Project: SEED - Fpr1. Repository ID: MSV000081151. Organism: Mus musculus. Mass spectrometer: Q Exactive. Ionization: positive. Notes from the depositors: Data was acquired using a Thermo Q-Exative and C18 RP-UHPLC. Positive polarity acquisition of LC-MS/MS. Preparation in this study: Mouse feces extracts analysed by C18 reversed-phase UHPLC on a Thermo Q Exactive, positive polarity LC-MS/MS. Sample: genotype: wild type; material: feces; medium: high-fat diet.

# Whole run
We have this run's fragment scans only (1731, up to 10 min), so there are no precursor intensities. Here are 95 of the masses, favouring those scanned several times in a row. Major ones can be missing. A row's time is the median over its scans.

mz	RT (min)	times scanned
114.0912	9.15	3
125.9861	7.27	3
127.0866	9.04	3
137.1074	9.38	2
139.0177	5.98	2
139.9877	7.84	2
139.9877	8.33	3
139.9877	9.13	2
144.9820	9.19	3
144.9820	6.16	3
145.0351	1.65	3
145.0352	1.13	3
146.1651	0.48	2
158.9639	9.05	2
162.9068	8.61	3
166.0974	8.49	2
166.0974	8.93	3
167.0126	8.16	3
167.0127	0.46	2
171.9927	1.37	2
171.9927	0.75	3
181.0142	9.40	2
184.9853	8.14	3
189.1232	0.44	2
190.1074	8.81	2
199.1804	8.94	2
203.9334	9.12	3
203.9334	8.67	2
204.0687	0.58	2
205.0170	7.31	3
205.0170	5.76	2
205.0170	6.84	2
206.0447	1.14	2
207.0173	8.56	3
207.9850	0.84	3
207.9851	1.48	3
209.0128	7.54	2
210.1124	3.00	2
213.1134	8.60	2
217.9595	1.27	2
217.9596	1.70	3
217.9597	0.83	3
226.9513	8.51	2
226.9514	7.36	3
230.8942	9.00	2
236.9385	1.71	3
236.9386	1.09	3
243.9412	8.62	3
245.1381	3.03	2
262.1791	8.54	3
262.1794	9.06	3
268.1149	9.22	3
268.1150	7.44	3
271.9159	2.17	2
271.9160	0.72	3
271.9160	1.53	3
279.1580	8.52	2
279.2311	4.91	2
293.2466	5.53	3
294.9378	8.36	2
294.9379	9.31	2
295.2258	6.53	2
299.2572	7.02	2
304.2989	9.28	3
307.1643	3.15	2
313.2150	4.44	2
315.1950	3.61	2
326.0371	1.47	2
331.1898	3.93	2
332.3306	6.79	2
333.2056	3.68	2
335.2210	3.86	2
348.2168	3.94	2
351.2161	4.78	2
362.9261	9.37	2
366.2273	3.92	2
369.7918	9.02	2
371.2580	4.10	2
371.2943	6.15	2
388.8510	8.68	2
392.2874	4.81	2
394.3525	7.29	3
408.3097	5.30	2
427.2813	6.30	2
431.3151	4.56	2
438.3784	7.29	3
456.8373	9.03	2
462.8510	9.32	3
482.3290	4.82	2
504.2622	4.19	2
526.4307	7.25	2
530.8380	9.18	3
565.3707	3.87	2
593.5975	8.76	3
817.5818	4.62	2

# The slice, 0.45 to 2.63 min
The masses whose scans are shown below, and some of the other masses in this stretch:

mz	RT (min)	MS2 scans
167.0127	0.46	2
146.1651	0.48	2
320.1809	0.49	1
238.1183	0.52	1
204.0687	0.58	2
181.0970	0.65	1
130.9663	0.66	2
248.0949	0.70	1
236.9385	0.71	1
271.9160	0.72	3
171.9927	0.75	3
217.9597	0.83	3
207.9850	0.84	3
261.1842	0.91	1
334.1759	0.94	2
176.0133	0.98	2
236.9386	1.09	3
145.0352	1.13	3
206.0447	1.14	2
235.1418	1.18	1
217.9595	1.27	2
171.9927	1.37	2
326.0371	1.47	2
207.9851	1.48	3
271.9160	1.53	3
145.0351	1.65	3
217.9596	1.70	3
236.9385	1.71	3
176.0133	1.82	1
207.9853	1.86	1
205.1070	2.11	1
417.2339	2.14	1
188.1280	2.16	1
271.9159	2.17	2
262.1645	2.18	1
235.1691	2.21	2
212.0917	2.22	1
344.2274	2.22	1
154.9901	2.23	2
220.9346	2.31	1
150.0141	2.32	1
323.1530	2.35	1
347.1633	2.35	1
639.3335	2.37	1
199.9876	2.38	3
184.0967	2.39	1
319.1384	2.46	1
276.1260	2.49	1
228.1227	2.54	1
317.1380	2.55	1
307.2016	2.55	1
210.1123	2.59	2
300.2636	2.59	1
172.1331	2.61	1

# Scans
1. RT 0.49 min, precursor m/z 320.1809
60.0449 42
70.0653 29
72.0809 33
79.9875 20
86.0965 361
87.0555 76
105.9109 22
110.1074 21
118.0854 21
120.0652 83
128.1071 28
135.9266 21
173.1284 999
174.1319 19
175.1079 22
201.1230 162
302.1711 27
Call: C13H26N3O6+; most likely C13H25N3O6 as [M+H]+. No structure assigned. Confidence 0.98. Class: Polypeptides.
Annotated peaks:
  m/z 60.0449 C2H6NO+
  m/z 86.0965 C5H12N+
  m/z 87.0555 C3H7N2O+
  m/z 120.0652 C4H10NO3+
  m/z 173.1284 C8H17N2O2+ loss of C5H9NO4
  m/z 201.1230 C9H17N2O3+ loss of C4H9NO3
Candidates for C13H25N3O6 [M+H]+, with the chance of each:
  Ser-Ile-Thr, CCC(C)C(NC(=O)C(N)CO)C(=O)NC(C(=O)O)C(C)O: 43%
  Ser-Leu-Thr, CC(C)CC(NC(=O)C(N)CO)C(=O)NC(C(=O)O)C(C)O: 7%
  something else: 50%

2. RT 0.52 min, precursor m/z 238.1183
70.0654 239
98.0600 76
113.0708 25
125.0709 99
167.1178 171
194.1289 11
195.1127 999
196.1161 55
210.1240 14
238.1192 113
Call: Ion formula C11H16N3O3+; adduct and structure open. Confidence 0.91.
Annotated peaks:
  m/z 70.0654 C4H8N+ loss of C7H8N2O3
  m/z 98.0600 C5H8NO+ loss of C6H8N2O2
  m/z 125.0709 C6H9N2O+ loss of C5H7NO2
  m/z 167.1178 C9H15N2O+ loss of C2HNO2
  m/z 195.1127 C10H15N2O2+ loss of HNCO
  m/z 238.1192 C11H16N3O3+ (precursor)

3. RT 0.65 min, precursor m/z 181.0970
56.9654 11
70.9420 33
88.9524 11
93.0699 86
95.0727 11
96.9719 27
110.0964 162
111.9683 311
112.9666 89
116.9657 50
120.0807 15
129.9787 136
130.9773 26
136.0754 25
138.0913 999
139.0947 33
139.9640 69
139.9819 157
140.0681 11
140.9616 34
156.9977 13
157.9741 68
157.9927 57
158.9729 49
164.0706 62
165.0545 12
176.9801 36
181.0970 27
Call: Ion formula C9H13N2O2+; adduct and structure open. Confidence 0.98.
Annotated peaks:
  m/z 93.0699 C7H9+ loss of C2H4N2O2
  m/z 110.0964 C7H12N+ loss of C2HNO2
  m/z 138.0913 C8H12NO+ loss of HNCO
  m/z 164.0706 C9H10NO2+ loss of NH3
  m/z 181.0970 C9H13N2O2+ (precursor)

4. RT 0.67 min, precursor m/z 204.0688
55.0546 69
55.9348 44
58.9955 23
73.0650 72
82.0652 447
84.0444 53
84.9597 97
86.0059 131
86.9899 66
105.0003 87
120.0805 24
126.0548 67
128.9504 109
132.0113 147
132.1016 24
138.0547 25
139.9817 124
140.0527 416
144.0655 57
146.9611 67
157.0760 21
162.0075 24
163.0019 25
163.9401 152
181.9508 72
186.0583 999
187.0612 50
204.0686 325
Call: Ion formula C8H14NO3S+; adduct and structure open. Confidence 0.93. Class: Carboxylic acids and derivatives.
Annotated peaks:
  m/z 55.0546 C4H7+ loss of C4H7NO3S
  m/z 73.0650 C4H9O+ loss of C4H5NO2S
  m/z 82.0652 C5H8N+ loss of C3H6O3S
  m/z 84.0444 C4H6NO+ loss of C4H8O2S
  m/z 86.0059 C3H4NS+ loss of C5H10O3
  m/z 86.9899 C3H3OS+ loss of C5H11NO2
  m/z 105.0003 C3H5O2S+ loss of C5H9NO
  m/z 126.0548 C6H8NO2+ loss of C2H6OS
  m/z 132.0113 C4H6NO2S+ loss of C4H8O
  m/z 140.0527 C7H10NS+ loss of CH2O2 + H2O
  m/z 144.0655 C6H10NO3+ loss of C2H4S
  m/z 186.0583 C8H12NO2S+ loss of H2O
  m/z 204.0686 C8H14NO3S+ (precursor)

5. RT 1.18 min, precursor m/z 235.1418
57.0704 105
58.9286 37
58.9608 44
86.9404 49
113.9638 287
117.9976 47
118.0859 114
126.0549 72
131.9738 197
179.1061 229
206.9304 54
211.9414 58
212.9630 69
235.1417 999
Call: Low-mass fragments fit 126.0549 C6H8NO2+, 118.0859 C5H12NO2+, 57.0704 C4H9+.

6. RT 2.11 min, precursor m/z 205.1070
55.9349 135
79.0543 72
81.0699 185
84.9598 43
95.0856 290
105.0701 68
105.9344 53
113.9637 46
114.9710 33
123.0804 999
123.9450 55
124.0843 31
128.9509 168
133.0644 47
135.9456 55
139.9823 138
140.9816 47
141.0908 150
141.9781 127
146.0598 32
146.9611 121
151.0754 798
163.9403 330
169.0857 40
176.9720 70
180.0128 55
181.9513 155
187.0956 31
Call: C9H17O5+; most likely C9H16O5 as [M+H]+. No structure assigned. Confidence 0.99.
Annotated peaks:
  m/z 79.0543 C6H7+
  m/z 81.0699 C6H9+ loss of C3H8O5
  m/z 95.0856 C7H11+ loss of C2H6O5
  m/z 105.0701 C8H9+
  m/z 123.0804 C8H11O+
  m/z 133.0644 C9H9O+
  m/z 141.0908 C8H13O2+ loss of CH2O2 + H2O
  m/z 151.0754 C9H11O2+ loss of 3 H2O
  m/z 169.0857 C9H13O3+ loss of 2 H2O
Candidates for C9H16O5 [M+H]+, with the chance of each:
  4-hydroxynonanedioic acid, O=C(O)CCCCC(O)CCC(=O)O: 7%
  3-hydroxynonanedioic acid, O=C(O)CCCCCC(O)CC(=O)O (in silico): 4%
  something else: 89%

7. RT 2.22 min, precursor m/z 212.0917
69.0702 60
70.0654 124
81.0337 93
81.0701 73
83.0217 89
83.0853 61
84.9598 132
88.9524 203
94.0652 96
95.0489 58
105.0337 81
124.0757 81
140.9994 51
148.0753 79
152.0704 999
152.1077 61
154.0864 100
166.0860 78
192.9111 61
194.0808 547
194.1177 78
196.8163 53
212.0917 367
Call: C10H14NO4+; most likely C10H13NO4 as [M+H]+. No structure assigned. Confidence 0.94.
Annotated peaks:
  m/z 69.0702 C5H9+ loss of C5H5NO4
  m/z 70.0654 C4H8N+ loss of C6H6O4
  m/z 81.0337 C5H5O+ loss of C5H9NO3
  m/z 81.0701 C6H9+ loss of C4H5NO4
  m/z 83.0853 C6H11+ loss of C4H3NO4
  m/z 94.0652 C6H8N+ loss of C4H6O4
  m/z 95.0489 C6H7O+ loss of C4H7NO3
  m/z 105.0337 C7H5O+ loss of C3H9NO3
  m/z 124.0757 C7H10NO+ loss of C3H4O3
  m/z 148.0753 C9H10NO+ loss of CH2O2 + H2O
  m/z 152.0704 C8H10NO2+ loss of C2H4O2
  m/z 154.0864 C8H12NO2+ loss of C2H2O2
  m/z 166.0860 C9H12NO2+ loss of CH2O2
  m/z 194.0808 C10H12NO3+ loss of H2O
  m/z 212.0917 C10H14NO4+ (precursor)

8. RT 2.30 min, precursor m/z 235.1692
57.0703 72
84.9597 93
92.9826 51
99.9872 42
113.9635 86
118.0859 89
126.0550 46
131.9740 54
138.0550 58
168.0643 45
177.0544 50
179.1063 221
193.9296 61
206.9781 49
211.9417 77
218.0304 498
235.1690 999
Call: Ion formula C15H23O2+; adduct and structure open. This scan alone may not settle the call.

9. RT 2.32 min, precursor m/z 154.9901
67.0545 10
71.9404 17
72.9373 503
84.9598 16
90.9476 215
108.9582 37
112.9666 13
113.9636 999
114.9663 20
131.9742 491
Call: Likely inorganic or metal-containing ion. Confidence 0.80.

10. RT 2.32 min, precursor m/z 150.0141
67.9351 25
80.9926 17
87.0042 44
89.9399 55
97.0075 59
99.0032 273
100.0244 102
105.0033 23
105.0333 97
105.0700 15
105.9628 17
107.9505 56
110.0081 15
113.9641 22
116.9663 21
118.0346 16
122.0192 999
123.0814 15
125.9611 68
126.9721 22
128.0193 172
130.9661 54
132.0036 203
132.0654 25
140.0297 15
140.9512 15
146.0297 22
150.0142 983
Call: Neutral losses: H2O to 132.0036, CO to 122.0192.

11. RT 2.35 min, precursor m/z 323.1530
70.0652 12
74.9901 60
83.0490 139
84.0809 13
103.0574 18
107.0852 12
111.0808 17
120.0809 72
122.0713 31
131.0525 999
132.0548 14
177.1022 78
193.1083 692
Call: Candidate ion formulas, none certain: C15H23N4O2S+, score 0.71. If right, neutral C15H22N4O2S, [M+H]+. Under C15H23N4O2S+: fragment formulas: 193.1083 C9H13N4O+, 177.1022 C10H13N2O+, 131.0525 C6H11OS+, 120.0809 C8H10N+, 83.0490 C5H7O+, 74.9901 C2H3OS+.

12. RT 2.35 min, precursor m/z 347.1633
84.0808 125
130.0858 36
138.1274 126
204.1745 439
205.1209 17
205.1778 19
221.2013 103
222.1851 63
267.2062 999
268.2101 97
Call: Candidate ion formulas, none certain: C15H27N2O5S+, score 0.73. If right, neutral C15H26N2O5S, [M+H]+. Under C15H27N2O5S+: fragment formulas: 267.2062 C15H27N2O2+, 222.1851 C14H24NO+, 221.2013 C14H25N2+, 204.1745 C14H22N+, 138.1274 C9H16N+, 84.0808 C5H10N+. Neutral losses: SO3 to 267.2062.

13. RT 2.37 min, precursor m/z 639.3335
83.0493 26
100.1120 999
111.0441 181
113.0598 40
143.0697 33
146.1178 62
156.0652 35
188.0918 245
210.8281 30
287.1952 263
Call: Low-mass fragments fit 146.1178 C7H16NO2+, 111.0441 C6H7O2+, 100.1120 C6H14N+.

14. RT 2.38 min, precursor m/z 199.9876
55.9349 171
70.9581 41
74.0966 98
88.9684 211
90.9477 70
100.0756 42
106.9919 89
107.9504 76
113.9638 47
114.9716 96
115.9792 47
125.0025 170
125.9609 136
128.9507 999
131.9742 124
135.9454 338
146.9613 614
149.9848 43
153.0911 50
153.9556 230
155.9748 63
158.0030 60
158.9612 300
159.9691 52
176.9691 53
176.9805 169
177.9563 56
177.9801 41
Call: Likely inorganic or metal-containing ion. Confidence 0.80.

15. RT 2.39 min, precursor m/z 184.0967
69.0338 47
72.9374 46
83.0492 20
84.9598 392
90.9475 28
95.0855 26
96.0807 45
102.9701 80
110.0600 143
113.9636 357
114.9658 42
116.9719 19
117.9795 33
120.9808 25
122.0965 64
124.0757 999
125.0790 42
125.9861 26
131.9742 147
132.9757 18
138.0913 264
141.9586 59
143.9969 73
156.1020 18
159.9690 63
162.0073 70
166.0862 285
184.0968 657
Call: C9H14NO3+; most likely C9H13NO3 as [M+H]+. No structure assigned. This scan alone may not settle the call. Confidence 0.85.
Annotated peaks:
  m/z 69.0338 C4H5O+ loss of C5H9NO2
  m/z 96.0807 C6H10N+ loss of C3H4O3
  m/z 110.0600 C6H8NO+ loss of C3H6O2
  m/z 122.0965 C8H12N+ loss of CH2O3
  m/z 124.0757 C7H10NO+ loss of C2H4O2
  m/z 138.0913 C8H12NO+ loss of CH2O2
  m/z 166.0862 C9H12NO2+ loss of H2O
  m/z 184.0968 C9H14NO3+ (precursor)
Candidates for C9H13NO3 [M+H]+, with the chance of each:
  CC1(C)OC(=O)C2C(=O)NCCC21: 6%
  O=C(O)CC12CCCN1C(=O)CC2 (in silico): 4%
  something else: 90%

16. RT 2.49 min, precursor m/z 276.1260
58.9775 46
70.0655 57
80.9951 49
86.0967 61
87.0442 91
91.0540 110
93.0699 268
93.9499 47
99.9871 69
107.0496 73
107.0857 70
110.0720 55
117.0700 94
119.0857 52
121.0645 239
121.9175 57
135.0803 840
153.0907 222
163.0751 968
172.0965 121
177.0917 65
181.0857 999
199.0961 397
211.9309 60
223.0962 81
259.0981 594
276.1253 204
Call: Ion formula C12H22NO4S+; adduct and structure open. Confidence 0.99.
Annotated peaks:
  m/z 87.0442 C4H7O2+ loss of C8H15NO2S
  m/z 91.0540 C7H7+
  m/z 93.0699 C7H9+ loss of C5H13NO4S
  m/z 107.0496 C7H7O+
  m/z 107.0857 C8H11+ loss of C4H11NO4S
  m/z 117.0700 C9H9+
  m/z 119.0857 C9H11+
  m/z 121.0645 C8H9O+
  m/z 135.0803 C9H11O+
  m/z 153.0907 C9H13O2+ loss of C3H9NO2S
  m/z 163.0751 C10H11O2+
  m/z 172.0965 C8H14NO3+ loss of C4H8OS
  m/z 177.0917 C11H13O2+
  m/z 181.0857 C10H13O3+
  m/z 199.0961 C10H15O4+ loss of C2H7NS
  m/z 276.1253 C12H22NO4S+ (precursor)

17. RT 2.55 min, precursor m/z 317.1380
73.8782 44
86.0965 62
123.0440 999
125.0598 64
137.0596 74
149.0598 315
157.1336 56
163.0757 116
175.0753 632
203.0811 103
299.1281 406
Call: Ion formula C18H21O5+; adduct and structure open. Confidence 1.00.
Annotated peaks:
  m/z 123.0440 C7H7O2+ loss of C11H14O3
  m/z 125.0598 C7H9O2+ loss of C11H12O3
  m/z 137.0596 C8H9O2+ loss of C10H12O3
  m/z 149.0598 C9H9O2+ loss of C9H12O3
  m/z 163.0757 C10H11O2+ loss of C8H10O3
  m/z 175.0753 C11H11O2+ loss of C7H10O3
  m/z 299.1281 C18H19O4+ loss of H2O

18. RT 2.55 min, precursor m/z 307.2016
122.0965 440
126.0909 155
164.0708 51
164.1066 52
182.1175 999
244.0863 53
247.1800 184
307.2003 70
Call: Ion formula probably C17H27N2O3+. Confidence 0.51.
Annotated peaks:
  m/z 122.0965 C8H12N+ loss of C9H15NO3
  m/z 126.0909 C7H12NO+ loss of C10H15NO2
  m/z 164.0708 C9H10NO2+ loss of C8H17NO
  m/z 164.1066 C10H14NO+ loss of C7H13NO2
  m/z 182.1175 C10H16NO2+ loss of C7H11NO
  m/z 247.1800 C15H23N2O+ loss of C2H4O2
  m/z 307.2003 C17H27N2O3+ (precursor)

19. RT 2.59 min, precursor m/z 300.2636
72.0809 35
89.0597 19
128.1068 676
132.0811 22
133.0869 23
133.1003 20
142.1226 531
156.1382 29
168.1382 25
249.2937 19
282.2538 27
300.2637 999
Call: Ion formula C16H34N3O2+; adduct and structure open. Confidence 0.92.
Annotated peaks:
  m/z 72.0809 C4H10N+
  m/z 128.1068 C7H14NO+ loss of C9H20N2O
  m/z 142.1226 C8H16NO+ loss of C8H18N2O
  m/z 156.1382 C9H18NO+ loss of C7H16N2O
  m/z 282.2538 C16H32N3O+ loss of H2O
  m/z 300.2637 C16H34N3O2+ (precursor)

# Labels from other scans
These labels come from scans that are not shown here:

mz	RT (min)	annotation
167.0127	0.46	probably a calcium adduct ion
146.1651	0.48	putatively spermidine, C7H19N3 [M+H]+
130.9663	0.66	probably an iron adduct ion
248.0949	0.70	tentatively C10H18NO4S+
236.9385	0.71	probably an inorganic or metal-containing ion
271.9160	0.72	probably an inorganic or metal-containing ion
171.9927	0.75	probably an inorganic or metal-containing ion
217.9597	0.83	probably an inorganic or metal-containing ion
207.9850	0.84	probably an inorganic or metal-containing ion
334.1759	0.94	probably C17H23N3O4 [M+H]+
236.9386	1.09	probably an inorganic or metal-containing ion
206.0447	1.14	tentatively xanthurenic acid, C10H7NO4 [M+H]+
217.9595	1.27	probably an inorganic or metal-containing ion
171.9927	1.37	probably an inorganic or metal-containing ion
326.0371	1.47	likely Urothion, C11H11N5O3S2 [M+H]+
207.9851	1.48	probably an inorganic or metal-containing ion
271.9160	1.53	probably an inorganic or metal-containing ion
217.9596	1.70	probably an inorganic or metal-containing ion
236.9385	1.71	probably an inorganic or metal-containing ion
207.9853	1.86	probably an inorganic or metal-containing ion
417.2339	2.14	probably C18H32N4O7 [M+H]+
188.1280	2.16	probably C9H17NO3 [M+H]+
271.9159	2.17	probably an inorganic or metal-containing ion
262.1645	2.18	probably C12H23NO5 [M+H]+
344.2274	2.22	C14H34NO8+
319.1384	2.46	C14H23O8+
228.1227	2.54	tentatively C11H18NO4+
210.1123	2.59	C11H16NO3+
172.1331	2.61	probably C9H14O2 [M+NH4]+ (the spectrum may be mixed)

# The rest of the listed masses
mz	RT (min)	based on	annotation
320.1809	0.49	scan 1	probably C13H25N3O6 [M+H]+
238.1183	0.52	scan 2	C11H16N3O3+
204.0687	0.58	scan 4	C8H14NO3S+
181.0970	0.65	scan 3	C9H13N2O2+
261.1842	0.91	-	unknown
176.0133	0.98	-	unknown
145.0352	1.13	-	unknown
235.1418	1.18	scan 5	unknown
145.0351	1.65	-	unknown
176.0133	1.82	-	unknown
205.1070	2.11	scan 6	probably C9H16O5 [M+H]+
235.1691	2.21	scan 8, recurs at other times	probably C15H23O2+ (perhaps background, or a peak's tail)
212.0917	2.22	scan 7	probably C10H13NO4 [M+H]+
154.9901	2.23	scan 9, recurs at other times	probably an inorganic or metal-containing ion (perhaps background, or a peak's tail)
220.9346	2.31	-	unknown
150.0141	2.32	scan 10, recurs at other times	unknown (perhaps background, or a peak's tail)
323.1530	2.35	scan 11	unknown
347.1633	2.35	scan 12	unknown
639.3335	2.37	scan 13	unknown
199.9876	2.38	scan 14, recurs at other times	probably an inorganic or metal-containing ion (perhaps background, or a peak's tail)
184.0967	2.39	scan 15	probably C9H13NO3 [M+H]+
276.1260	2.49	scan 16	C12H22NO4S+
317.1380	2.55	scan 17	C18H21O5+
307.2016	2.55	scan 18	tentatively C17H27N2O3+
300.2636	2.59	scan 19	C16H34N3O2+